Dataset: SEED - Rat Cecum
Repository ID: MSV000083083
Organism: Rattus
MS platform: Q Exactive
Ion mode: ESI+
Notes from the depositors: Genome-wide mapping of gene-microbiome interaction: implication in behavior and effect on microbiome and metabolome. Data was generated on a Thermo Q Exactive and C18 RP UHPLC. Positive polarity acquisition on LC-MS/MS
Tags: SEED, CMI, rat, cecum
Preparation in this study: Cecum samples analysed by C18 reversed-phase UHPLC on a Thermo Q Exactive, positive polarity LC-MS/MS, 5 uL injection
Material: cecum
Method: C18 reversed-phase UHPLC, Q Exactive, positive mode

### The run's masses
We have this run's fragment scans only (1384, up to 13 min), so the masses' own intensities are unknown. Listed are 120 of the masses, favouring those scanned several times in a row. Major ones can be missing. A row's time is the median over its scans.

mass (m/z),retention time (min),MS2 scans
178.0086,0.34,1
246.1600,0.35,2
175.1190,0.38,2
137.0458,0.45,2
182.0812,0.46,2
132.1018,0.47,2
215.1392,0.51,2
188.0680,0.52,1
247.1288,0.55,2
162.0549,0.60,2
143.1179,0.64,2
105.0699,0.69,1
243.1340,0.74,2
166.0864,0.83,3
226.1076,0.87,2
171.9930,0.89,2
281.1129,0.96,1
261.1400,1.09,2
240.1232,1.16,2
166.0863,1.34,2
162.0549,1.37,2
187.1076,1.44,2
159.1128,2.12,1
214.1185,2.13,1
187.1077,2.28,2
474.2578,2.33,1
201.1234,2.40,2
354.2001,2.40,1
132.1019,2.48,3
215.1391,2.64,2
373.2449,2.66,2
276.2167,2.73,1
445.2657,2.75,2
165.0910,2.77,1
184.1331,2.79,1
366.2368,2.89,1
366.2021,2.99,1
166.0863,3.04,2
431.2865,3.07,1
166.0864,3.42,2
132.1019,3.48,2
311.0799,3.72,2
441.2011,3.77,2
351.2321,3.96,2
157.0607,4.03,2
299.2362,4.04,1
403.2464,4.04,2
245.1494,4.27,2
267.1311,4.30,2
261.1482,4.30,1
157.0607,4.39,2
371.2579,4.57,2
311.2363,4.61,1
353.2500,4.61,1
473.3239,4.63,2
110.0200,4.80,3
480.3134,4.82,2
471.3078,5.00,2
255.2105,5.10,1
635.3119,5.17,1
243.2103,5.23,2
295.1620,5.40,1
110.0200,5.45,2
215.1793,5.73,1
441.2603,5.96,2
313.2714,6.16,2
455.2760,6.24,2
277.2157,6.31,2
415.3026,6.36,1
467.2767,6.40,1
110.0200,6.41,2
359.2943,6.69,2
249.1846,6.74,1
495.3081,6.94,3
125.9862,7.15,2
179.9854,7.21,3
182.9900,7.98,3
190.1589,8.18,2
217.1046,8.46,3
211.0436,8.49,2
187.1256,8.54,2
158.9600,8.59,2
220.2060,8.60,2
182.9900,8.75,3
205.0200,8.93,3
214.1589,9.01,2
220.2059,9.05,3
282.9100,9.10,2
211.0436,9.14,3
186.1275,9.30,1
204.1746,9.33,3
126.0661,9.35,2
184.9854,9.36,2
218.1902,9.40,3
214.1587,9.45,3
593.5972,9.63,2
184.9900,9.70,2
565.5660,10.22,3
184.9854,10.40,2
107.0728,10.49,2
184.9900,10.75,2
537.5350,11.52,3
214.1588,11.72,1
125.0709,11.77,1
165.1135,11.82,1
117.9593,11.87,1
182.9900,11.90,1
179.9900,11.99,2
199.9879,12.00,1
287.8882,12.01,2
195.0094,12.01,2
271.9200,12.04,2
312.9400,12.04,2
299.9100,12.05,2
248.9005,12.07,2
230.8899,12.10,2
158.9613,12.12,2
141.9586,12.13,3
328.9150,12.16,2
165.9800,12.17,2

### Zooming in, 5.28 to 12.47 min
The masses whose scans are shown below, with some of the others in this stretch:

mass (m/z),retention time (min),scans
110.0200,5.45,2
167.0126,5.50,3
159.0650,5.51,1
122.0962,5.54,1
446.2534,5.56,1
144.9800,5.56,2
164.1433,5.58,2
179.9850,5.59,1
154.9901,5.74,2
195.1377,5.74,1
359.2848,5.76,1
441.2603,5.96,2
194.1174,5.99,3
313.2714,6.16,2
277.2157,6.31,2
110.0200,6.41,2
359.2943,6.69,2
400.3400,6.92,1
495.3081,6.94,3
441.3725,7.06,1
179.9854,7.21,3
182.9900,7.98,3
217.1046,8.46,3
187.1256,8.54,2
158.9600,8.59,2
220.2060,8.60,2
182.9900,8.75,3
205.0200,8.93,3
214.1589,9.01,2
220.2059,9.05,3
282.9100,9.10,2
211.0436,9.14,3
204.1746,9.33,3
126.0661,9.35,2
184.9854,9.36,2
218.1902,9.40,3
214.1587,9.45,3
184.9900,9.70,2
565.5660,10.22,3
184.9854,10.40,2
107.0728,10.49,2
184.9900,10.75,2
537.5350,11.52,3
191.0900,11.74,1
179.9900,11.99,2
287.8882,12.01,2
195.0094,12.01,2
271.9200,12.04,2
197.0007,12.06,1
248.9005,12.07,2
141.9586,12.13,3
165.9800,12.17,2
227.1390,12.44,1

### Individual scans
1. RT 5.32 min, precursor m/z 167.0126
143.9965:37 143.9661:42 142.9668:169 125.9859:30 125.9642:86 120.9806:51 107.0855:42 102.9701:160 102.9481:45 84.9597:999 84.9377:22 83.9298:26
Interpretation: Reads as inorganic or metal-containing ion.

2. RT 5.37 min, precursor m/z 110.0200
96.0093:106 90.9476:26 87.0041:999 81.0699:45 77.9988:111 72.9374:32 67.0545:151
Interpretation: Reads as inorganic or metal-containing ion. This scan alone may not settle the call.

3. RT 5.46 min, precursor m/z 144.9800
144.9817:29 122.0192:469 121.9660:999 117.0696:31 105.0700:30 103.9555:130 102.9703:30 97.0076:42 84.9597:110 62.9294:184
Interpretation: Reads as inorganic or metal-containing ion.

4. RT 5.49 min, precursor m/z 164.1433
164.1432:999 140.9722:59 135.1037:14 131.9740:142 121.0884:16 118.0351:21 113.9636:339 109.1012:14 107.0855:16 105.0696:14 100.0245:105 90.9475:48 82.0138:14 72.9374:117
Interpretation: Ion formula C11H18N+; adduct and structure open. Another ion of the same compound would help confirm this.

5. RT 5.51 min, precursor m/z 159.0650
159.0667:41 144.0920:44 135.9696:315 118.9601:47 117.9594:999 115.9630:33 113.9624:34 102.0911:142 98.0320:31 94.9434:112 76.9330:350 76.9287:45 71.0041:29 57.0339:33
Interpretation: Reads as inorganic or metal-containing ion. This scan alone may not settle the call.

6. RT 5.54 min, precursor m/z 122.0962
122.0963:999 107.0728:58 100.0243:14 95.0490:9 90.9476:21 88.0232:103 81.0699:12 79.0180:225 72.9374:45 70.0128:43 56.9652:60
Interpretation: Ion formula C8H12N+; adduct and structure open. This scan alone may not settle the call.

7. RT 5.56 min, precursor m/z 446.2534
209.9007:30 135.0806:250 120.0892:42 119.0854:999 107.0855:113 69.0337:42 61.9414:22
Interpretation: Likely formula C25H32O6 ([M+NH4]+, ion C25H36NO6+).
Annotated peaks:
  69.0337 C4H5O+
  107.0855 C8H11+
  119.0854 C9H11+
  135.0806 C9H11O+
Possible structures for C25H32O6 [M+NH4]+ (probability):
  0.13 Cc1ccc(C2OC(C(O)CO)C3OC(c4ccc(C)c(C)c4)OC(C)C3O2)cc1C
  0.09 Cc1ccc(C2OC3COC(c4ccc(C(C)C)cc4)OC3C(C(O)CO)O2)cc1C
  0.05 Cc1ccc(C2OCC3OC(c4ccc(C(C)C)cc4)OC(C(O)CO)C3O2)cc1C
  0.73 other

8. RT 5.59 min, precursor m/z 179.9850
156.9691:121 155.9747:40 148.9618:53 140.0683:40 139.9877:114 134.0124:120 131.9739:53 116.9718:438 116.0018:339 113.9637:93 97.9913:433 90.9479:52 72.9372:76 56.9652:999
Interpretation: Reads as inorganic or metal-containing ion.

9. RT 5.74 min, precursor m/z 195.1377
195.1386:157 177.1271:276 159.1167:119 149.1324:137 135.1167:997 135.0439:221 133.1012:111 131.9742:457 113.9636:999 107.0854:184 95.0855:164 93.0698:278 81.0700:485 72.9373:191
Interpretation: Likely formula C12H18O2 ([M+H]+, ion C12H19O2+). Class: Lactones.
Annotated peaks:
  81.0700 C6H9+
  93.0698 C7H9+
  95.0855 C7H11+
  107.0854 C8H11+ (loss of C4H8O2)
  133.1012 C10H13+ (loss of C2H6O2)
  135.1167 C10H15+ (loss of C2H4O2)
  149.1324 C11H17+ (loss of CH2O2)
  159.1167 C12H15+ (loss of 2 H2O)
  177.1271 C12H17O+ (loss of H2O)
  195.1386 precursor

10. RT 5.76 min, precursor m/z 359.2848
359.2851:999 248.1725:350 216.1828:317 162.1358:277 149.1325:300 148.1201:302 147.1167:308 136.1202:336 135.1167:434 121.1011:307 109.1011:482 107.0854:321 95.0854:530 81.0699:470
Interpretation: Low-mass fragments fit 149.1325 C11H17+, 147.1167 C11H15+, 135.1167 C10H15+, 121.1011 C9H13+, 109.1011 C8H13+, 107.0854 C8H11+, 95.0854 C7H11+, 81.0699 C6H9+.

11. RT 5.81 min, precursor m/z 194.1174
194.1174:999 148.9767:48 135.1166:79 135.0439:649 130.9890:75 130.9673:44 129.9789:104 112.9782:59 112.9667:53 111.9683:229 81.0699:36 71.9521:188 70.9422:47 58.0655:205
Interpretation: Likely formula C11H16NO2 ([M]+, ion C11H16NO2+).
Annotated peaks:
  58.0655 C3H8N+
  81.0699 C6H9+
  135.0439 C8H7O2+ (loss of C3H9N)
  135.1166 C10H15+ (loss of CHNO2)
  194.1174 precursor
Possible structures for C11H16NO2 [M]+ (probability):
  0.53 (4-carboxyphenyl)methyl-trimethylazanium, C[N+](C)(C)Cc1ccc(C(=O)O)cc1
  0.47 other

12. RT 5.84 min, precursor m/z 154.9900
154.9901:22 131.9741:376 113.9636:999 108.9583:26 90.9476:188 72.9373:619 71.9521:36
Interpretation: Reads as inorganic or metal-containing ion.

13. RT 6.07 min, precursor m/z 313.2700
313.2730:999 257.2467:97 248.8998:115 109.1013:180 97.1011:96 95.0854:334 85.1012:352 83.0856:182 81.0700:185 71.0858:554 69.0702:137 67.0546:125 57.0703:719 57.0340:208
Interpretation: Low-mass fragments fit 109.1013 C8H13+, 97.1011 C7H13+, 95.0854 C7H11+, 85.1012 C6H13+, 83.0856 C6H11+, 81.0700 C6H9+, 71.0858 C5H11+, 69.0702 C5H9+, 67.0546 C5H7+, 57.0703 C4H9+, 57.0340 C3H5O+.

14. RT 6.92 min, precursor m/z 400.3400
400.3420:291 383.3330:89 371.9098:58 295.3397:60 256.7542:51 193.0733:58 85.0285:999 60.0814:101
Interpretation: Best ion formula, uncertain: C23H46NO4+. This scan alone may not settle the call.
Annotated peaks:
  60.0814 C3H10N+
  85.0285 C4H5O2+
  400.3420 precursor

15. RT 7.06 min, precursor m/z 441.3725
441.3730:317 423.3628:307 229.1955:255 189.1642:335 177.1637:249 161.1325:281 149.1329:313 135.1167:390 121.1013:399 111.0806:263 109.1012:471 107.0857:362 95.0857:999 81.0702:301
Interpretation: Likely formula C30H48O2 ([M+H]+, ion C30H49O2+). Class: Prenol lipids.
Annotated peaks:
  81.0702 C6H9+
  95.0857 C7H11+
  107.0857 C8H11+
  109.1012 C8H13+
  111.0806 C7H11O+
  121.1013 C9H13+
  135.1167 C10H15+
  149.1329 C11H17+
  161.1325 C12H17+
  177.1637 C13H21+
  189.1642 C14H21+
  229.1955 C17H25+
  423.3628 C30H47O+ (loss of H2O)
  441.3730 precursor
Possible structures for C30H48O2 [M+H]+ (probability):
  0.28 11-oxo-beta-amyrin, CC1(C)CCC2(C)CCC3(C)C(=CC(=O)C4C5(C)CCC(O)C(C)(C)C5CCC43C)C2C1
  0.17 11-oxo-alpha-amyrin, CC1CCC2(C)CCC3(C)C(=CC(=O)C4C5(C)CCC(O)C(C)(C)C5CCC43C)C2C1C
  0.55 other

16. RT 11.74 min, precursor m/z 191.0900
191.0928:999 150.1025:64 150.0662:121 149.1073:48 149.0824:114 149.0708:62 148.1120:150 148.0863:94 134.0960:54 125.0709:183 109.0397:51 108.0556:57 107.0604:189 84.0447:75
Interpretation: Best ion formula, uncertain: C9H11N4O+.
Annotated peaks:
  84.0447 C4H6NO+
  107.0604 C6H7N2+ (loss of C3H4N2O)
  108.0556 C5H6N3+ (loss of C4H5NO)
  109.0397 C5H5N2O+ (loss of C4H6N2)
  125.0709 C6H9N2O+ (loss of C3H2N2)
  148.0863 C8H10N3+ (loss of HNCO)
  149.0708 C8H9N2O+ (loss of CH2N2)
  149.0824 C7H9N4+ (loss of C2H2O)
  150.0662 C7H8N3O+ (loss of C2H3N)
  191.0928 precursor

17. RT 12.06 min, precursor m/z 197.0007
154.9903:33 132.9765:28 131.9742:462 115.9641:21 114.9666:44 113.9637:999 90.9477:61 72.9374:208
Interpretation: Reads as inorganic or metal-containing ion.

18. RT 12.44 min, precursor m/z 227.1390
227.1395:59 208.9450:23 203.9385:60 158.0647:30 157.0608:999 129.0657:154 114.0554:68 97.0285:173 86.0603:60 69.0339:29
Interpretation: [M+H]+ of C11H18N2O3; best candidate, uncertain: pentobarbital, CCCC(C)C1(CC)C(=O)NC(=O)NC1=O.
Annotated peaks:
  86.0603 C4H8NO+
  97.0285 C5H5O2+
  114.0554 C5H8NO2+
  129.0657 C5H9N2O2+ (loss of C6H10O)
  157.0608 C6H9N2O3+ (loss of C5H10)
  227.1395 precursor
Possible structures for C11H18N2O3 [M+H]+ (probability):
  0.60 pentobarbital, CCCC(C)C1(CC)C(=O)NC(=O)NC1=O
  0.14 Amobarbital, CCC1(CCC(C)C)C(=O)N=C(O)NC1=O
  0.08 5-ethyl-5-pentan-3-yl-1,3-diazinane-2,4,6-trione, CCC(CC)C1(CC)C(=O)NC(=O)NC1=O
  0.18 other

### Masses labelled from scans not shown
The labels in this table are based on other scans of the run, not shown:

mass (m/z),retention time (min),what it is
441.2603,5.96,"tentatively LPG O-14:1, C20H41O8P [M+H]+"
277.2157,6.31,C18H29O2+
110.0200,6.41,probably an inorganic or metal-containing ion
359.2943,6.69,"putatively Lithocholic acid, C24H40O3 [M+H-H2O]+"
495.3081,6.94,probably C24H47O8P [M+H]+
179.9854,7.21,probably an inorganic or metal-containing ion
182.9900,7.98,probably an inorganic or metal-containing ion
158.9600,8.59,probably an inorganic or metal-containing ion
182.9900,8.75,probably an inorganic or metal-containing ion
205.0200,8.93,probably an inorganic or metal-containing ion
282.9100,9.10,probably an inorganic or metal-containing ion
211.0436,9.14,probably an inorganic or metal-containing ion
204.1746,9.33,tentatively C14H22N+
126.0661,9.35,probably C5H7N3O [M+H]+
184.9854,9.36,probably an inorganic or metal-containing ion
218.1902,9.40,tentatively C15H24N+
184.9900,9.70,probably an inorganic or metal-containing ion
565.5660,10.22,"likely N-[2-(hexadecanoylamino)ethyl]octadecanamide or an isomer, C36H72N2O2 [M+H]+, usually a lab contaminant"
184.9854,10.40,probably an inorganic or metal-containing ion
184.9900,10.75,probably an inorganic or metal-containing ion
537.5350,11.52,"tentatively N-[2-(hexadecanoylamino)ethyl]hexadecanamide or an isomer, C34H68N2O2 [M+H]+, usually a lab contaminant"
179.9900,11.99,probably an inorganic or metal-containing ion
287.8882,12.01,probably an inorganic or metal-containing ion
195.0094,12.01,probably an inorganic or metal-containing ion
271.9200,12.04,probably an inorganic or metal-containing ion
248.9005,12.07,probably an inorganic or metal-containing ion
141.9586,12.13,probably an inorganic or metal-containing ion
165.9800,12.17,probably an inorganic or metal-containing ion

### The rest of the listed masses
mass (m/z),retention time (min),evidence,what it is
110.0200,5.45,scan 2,probably an inorganic or metal-containing ion
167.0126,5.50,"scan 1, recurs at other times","probably an inorganic or metal-containing ion (perhaps background, or a peak's tail)"
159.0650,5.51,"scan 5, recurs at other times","probably an inorganic or metal-containing ion (perhaps background, or a peak's tail)"
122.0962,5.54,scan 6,probably C8H12N+
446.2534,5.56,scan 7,probably C25H32O6 [M+NH4]+
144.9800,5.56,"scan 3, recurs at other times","probably an inorganic or metal-containing ion (perhaps background, or a peak's tail)"
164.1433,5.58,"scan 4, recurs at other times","probably C11H18N+ (perhaps background, or a peak's tail)"
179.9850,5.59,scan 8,probably an inorganic or metal-containing ion
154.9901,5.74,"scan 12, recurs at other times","probably an inorganic or metal-containing ion (perhaps background, or a peak's tail)"
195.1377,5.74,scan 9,probably C12H18O2 [M+H]+
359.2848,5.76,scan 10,no label
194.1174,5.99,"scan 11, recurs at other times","probably C11H16NO2 [M]+ (perhaps background, or a peak's tail)"
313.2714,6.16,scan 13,no label
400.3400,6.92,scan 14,tentatively C23H46NO4+
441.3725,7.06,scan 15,probably C30H48O2 [M+H]+
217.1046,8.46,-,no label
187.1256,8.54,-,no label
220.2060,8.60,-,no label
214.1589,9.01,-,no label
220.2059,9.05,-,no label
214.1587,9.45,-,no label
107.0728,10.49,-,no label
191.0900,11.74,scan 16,tentatively C9H11N4O+
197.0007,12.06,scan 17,probably an inorganic or metal-containing ion
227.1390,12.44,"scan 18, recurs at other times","tentatively pentobarbital, C11H18N2O3 [M+H]+ (perhaps background, or a peak's tail)"